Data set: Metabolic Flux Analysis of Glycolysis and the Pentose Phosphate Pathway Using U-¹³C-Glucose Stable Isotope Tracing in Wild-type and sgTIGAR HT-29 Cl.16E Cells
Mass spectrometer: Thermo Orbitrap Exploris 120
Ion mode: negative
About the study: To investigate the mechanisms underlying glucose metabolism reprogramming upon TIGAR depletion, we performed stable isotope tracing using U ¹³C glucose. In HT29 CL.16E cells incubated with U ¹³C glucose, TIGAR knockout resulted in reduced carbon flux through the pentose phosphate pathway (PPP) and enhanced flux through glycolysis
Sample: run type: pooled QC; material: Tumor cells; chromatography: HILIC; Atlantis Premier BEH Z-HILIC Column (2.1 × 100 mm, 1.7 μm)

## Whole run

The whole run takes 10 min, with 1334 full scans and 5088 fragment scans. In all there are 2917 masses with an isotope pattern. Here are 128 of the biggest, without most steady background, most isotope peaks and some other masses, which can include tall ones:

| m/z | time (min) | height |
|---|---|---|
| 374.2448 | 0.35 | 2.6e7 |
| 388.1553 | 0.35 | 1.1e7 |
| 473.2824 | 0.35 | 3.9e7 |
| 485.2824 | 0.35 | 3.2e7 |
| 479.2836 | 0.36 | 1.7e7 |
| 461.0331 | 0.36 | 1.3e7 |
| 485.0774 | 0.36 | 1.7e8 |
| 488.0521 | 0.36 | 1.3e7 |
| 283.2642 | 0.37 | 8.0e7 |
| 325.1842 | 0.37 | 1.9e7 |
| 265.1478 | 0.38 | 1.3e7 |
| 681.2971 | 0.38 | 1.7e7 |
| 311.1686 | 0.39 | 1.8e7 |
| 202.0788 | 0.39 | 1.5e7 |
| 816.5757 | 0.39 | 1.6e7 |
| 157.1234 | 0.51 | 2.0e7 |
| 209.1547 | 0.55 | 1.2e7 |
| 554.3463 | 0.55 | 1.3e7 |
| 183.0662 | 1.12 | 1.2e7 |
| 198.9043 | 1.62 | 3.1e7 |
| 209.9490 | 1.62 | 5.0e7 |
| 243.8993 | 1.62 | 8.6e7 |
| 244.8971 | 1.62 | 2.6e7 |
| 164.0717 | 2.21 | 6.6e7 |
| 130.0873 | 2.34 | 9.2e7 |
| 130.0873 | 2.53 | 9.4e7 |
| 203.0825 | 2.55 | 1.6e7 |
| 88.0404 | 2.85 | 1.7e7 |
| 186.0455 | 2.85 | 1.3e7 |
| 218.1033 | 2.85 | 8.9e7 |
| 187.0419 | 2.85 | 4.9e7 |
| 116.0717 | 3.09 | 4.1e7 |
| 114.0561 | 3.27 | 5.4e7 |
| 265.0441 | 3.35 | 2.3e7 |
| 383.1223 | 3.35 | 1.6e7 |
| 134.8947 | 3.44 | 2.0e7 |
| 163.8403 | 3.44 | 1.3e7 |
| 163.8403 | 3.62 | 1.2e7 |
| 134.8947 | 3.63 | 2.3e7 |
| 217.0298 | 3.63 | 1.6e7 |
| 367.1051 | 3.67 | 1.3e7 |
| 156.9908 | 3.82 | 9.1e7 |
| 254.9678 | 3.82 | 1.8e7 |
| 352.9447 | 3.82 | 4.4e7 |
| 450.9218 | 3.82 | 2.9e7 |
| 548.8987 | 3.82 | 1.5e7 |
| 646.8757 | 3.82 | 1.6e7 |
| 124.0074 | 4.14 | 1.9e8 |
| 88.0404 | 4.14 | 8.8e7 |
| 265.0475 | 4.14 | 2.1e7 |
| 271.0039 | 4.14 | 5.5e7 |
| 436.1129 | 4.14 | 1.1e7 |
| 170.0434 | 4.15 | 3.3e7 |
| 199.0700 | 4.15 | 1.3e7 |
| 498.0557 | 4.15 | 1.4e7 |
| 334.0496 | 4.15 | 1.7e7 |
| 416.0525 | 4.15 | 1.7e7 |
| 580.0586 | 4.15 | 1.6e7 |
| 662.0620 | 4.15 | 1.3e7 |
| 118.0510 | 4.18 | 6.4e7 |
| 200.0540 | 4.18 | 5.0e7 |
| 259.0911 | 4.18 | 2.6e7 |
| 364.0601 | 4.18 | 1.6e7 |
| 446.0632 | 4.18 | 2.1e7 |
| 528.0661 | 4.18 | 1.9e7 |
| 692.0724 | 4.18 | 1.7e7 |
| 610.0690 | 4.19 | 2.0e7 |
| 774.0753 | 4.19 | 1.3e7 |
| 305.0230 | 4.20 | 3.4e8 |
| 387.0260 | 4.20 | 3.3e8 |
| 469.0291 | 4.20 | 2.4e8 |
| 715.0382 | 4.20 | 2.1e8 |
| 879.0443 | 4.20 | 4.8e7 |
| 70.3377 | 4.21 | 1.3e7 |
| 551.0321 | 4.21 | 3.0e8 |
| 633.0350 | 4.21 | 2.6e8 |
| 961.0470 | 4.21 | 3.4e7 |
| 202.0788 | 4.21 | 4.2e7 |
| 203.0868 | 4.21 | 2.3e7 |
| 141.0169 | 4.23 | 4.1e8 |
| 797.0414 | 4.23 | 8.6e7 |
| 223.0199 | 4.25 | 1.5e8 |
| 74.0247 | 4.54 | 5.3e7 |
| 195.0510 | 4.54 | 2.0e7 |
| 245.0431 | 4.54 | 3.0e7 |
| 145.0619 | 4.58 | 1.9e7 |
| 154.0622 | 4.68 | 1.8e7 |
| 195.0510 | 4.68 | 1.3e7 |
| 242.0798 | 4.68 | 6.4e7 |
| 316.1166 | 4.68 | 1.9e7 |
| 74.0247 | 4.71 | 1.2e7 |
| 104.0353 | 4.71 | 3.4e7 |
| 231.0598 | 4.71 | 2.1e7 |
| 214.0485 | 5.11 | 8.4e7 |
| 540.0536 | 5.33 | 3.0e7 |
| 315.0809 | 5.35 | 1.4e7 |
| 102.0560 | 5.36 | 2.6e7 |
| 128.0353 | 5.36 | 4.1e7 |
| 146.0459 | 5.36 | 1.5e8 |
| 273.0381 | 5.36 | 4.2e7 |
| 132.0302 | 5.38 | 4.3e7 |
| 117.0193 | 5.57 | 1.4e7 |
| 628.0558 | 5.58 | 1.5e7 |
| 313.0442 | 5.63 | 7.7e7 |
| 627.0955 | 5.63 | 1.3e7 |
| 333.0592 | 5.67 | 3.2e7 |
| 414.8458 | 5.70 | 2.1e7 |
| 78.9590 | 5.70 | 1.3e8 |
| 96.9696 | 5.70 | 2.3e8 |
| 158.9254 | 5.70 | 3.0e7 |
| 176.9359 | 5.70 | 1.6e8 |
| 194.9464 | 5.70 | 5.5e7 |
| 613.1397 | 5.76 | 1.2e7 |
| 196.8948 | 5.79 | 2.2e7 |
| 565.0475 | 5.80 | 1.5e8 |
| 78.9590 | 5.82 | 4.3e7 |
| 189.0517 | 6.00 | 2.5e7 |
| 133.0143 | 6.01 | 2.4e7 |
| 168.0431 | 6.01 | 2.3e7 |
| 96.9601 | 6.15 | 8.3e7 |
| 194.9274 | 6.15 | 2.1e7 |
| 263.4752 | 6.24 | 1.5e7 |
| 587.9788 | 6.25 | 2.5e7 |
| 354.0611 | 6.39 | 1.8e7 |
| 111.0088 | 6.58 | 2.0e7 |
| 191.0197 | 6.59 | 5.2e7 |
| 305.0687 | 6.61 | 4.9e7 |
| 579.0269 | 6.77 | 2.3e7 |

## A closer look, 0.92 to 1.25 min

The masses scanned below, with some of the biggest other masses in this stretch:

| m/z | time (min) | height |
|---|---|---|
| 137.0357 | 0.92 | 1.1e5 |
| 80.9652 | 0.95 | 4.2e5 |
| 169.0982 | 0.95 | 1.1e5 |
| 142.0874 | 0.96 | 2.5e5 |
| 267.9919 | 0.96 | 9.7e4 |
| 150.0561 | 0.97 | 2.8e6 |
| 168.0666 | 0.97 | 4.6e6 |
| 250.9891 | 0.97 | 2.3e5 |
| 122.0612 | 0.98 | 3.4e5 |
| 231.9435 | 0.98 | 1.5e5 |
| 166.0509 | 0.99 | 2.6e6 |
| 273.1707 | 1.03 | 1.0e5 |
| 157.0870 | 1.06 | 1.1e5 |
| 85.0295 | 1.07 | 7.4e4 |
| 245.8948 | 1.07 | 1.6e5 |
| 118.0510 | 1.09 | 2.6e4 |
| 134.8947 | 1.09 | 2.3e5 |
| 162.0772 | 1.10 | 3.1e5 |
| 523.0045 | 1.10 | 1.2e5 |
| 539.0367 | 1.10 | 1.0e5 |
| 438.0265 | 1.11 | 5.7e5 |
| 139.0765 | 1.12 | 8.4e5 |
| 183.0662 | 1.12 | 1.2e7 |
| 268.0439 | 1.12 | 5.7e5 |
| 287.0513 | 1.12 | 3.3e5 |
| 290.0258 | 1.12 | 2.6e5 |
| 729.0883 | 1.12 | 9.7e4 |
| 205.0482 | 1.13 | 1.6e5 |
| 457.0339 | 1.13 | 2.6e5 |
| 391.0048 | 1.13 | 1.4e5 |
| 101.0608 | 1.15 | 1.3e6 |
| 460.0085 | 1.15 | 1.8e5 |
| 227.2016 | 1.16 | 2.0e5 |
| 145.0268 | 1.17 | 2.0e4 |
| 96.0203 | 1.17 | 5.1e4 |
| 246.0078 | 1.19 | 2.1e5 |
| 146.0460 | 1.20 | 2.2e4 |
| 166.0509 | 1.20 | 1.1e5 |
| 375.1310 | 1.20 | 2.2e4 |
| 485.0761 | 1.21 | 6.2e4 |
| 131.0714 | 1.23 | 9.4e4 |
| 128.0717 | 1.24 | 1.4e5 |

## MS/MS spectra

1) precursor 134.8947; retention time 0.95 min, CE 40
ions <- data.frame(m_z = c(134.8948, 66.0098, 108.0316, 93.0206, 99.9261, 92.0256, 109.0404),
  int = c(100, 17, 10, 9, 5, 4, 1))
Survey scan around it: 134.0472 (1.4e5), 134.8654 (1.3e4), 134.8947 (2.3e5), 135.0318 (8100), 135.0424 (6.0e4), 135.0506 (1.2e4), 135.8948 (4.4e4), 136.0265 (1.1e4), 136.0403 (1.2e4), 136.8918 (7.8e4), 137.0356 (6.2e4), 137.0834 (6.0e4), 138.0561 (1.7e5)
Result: No formula scored well. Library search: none.

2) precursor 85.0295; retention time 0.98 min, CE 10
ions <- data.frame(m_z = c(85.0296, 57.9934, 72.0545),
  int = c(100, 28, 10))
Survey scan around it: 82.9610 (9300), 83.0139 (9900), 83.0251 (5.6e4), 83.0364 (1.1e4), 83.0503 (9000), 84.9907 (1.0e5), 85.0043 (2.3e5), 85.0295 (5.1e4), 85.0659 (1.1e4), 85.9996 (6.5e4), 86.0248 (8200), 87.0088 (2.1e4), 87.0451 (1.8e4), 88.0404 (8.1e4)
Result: The ion is C4H5O2-. Possibly formed in the source. The spectrum may be mixed.

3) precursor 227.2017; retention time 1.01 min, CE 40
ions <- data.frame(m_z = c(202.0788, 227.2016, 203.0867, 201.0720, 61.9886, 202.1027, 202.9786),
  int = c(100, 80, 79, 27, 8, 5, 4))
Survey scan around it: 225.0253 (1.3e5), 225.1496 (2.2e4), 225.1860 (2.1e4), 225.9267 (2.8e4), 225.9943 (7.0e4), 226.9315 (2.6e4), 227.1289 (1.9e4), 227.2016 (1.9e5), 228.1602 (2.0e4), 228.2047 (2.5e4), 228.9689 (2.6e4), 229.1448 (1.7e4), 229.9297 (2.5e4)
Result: The ion is C14H27O2-. Some main peaks are unassigned, so the spectrum may be mixed.

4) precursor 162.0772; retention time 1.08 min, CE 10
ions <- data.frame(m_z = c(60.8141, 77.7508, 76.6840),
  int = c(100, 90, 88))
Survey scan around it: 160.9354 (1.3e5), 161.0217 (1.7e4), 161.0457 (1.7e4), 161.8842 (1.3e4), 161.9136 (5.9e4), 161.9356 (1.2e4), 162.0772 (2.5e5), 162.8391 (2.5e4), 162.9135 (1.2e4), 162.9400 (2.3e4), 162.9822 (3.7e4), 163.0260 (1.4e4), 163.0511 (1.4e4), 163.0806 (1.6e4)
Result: The ion is C6H12NO4-. A better scan would help confirm this. Some main peaks are unassigned, so the spectrum may be mixed.

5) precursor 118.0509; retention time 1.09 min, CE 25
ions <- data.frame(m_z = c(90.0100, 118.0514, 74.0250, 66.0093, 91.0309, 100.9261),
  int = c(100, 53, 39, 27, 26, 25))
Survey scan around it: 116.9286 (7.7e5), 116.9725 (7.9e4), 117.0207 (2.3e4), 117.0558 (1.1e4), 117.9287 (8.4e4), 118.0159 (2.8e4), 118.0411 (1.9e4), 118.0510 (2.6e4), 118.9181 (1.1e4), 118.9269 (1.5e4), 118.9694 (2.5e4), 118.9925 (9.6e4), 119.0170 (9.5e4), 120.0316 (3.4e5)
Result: The ion is C4H8NO3-. The spectrum may be mixed.

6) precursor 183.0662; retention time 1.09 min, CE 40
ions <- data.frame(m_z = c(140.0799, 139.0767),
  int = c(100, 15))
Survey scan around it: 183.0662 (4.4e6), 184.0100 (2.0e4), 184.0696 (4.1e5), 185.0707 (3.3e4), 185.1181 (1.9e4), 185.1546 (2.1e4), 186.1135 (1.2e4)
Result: The ion is C9H11O4-. Some main peaks are unassigned, so the spectrum may be mixed.

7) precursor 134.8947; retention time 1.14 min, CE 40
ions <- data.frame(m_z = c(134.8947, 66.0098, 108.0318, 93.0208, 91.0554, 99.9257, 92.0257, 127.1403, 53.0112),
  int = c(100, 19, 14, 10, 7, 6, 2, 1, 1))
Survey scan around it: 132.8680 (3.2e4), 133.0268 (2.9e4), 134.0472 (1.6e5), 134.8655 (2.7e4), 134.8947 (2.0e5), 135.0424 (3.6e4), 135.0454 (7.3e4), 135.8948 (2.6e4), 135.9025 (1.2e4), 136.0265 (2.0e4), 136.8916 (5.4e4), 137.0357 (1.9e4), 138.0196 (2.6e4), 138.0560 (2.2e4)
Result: No formula scored well. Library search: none.

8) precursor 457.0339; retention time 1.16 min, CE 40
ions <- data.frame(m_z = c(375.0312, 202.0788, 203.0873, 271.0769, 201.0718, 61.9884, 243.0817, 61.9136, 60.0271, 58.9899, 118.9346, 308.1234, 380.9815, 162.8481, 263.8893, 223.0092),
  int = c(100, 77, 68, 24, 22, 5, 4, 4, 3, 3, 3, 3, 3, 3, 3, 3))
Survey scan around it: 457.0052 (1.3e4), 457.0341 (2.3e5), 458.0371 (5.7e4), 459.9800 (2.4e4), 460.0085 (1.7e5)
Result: Probably not a sample metabolite as such: copper adduct ion, CuC16H23O9Cl-.

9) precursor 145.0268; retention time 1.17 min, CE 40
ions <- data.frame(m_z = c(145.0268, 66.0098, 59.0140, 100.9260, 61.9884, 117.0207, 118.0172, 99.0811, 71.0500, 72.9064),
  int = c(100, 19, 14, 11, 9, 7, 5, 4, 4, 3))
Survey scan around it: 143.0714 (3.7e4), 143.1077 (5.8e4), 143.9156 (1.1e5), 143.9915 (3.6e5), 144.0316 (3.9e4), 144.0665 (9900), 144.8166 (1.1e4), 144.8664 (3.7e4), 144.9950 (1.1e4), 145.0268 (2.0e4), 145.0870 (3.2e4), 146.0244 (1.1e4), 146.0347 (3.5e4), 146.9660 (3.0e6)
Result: Ion formula probably C5HN6-. This spectrum alone may not be enough to confirm it. The spectrum may be mixed.

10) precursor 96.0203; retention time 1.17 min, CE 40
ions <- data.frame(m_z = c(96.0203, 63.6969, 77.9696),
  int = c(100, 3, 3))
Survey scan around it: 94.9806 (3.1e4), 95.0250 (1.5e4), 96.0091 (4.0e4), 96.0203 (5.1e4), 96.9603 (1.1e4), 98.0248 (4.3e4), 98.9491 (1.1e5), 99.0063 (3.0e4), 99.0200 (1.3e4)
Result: Ion formula probably C3H2N3O-. A better scan would help confirm this.

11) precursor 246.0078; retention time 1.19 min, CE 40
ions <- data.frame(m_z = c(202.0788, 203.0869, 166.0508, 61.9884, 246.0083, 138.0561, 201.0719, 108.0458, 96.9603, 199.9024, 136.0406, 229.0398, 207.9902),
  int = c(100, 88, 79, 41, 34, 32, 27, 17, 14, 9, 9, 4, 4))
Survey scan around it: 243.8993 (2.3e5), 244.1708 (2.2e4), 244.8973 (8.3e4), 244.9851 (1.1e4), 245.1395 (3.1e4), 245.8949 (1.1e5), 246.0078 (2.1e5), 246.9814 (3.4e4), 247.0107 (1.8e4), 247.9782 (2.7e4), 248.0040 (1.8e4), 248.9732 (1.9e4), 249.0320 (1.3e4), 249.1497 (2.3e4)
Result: The ion is C8H8NO6S-.

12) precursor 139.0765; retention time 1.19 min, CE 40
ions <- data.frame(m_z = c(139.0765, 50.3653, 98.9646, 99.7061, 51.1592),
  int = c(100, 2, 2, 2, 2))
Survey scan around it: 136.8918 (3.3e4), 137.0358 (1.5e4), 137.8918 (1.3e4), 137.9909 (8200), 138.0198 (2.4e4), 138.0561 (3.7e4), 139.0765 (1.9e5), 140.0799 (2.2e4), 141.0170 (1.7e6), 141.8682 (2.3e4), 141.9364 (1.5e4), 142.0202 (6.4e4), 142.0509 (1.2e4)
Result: Appears at about the same time as scan 6, whose fragments include this mass, so it may be a piece broken off in the ion source. Without that clue: Ion formula probably C8H11O2-. Possibly formed in the source.

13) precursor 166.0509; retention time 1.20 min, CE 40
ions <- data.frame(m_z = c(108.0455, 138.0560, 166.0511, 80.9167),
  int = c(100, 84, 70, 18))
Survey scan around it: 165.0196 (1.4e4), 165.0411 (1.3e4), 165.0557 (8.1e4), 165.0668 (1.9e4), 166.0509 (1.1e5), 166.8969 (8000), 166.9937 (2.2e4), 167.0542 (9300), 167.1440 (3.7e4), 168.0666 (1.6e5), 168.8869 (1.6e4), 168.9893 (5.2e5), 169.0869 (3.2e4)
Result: Likely formula C8H9NO3 ([M-H]-, ion C8H8NO3-).
Candidates for C8H9NO3 [M-H]-, with the chance of each: Pyridoxal, Cc1ncc(CO)c(C=O)c1O 0.20 | not listed 0.80
Assigned peaks: 108.0455 C6H6NO- loss of C2H2O2 | 138.0560 C7H8NO2- loss of CO | 166.0511 C8H8NO3- precursor

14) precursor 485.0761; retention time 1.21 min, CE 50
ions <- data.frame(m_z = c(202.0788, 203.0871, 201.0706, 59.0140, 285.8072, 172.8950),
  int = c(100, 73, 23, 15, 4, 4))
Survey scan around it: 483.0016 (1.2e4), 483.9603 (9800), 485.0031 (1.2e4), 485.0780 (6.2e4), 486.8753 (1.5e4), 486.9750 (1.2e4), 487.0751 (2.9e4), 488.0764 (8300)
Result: Low-mass fragments fit 59.0140 C2H3O2-. Candidate ion formulas, none certain: C20H21O12S-, score 0.90. The first would be C20H22O12S as [M-H]-. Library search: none.

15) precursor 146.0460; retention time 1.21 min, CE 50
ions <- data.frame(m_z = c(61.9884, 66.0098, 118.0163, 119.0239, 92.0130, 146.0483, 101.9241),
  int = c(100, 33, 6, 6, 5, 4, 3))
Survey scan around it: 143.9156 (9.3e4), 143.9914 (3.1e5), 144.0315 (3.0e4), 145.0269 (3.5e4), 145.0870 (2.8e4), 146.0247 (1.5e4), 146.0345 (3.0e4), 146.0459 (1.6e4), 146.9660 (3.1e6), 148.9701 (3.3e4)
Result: The ion is C5H8NO4-.

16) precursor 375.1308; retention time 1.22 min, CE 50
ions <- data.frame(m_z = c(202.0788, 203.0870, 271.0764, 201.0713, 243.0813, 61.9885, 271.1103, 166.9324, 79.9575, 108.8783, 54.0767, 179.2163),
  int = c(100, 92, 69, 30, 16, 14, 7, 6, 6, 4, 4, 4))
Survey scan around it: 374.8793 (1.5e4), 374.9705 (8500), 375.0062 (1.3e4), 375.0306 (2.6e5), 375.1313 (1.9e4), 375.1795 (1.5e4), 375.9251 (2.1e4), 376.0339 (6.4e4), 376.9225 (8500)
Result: Candidate ion formulas, none certain: C20H24ClN2OS-, score 0.10. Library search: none. The spectrum may be mixed.

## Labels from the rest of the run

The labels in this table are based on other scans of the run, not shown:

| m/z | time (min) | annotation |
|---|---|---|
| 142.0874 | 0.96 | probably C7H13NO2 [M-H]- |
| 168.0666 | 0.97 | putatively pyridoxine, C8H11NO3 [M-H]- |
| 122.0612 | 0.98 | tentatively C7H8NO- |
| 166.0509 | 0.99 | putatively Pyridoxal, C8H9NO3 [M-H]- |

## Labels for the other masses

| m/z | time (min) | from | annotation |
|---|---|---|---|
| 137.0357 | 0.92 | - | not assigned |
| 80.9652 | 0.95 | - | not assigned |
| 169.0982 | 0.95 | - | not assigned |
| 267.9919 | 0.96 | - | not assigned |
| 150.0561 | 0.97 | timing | probably [M-H-H2O]- of the molecule that gives 168.0666 (putatively pyridoxine) |
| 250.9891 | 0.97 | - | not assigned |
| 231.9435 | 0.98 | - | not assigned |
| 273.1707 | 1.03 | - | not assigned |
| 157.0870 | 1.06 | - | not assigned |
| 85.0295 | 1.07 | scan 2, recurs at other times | probably C4H5O2- (the spectrum may be mixed) (perhaps background, or a peak's tail) |
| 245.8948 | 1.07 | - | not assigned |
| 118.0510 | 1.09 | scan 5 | probably C4H8NO3- (the spectrum may be mixed) |
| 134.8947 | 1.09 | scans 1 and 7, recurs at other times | not assigned (perhaps background, or a peak's tail) |
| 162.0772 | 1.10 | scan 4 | probably C6H12NO4- (the spectrum may be mixed) |
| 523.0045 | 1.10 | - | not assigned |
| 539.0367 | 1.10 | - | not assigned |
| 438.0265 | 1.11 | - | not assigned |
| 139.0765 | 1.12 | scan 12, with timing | C8H11O2-, probably an in-source fragment of the molecule that gives 183.0662 (C9H11O4-) |
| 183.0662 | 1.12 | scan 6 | probably C9H11O4- (the spectrum may be mixed) |
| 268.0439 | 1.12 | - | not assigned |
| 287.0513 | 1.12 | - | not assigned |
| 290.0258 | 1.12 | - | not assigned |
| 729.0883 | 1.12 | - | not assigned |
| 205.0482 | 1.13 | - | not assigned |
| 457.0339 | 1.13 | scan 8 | probably a copper adduct ion |
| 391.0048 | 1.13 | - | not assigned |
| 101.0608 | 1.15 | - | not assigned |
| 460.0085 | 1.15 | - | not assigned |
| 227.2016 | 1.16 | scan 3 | probably C14H27O2- (the spectrum may be mixed) |
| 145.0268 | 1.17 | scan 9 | tentatively C5HN6- (the spectrum may be mixed) |
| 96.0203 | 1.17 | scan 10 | tentatively C3H2N3O- |
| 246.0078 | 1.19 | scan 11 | probably C8H8NO6S- |
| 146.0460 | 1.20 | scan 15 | C5H8NO4- |
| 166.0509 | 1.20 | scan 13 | probably C8H9NO3 [M-H]- |
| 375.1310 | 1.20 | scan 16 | not assigned |
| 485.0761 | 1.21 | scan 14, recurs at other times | not assigned (perhaps background, or a peak's tail) |
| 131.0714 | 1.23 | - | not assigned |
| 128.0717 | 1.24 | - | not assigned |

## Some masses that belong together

- At 0.97 min, 2 masses probably come from one molecule, putatively pyridoxine (C8H11NO3): 168.0666 [M-H]- and 150.0561 [M-H-H2O]-.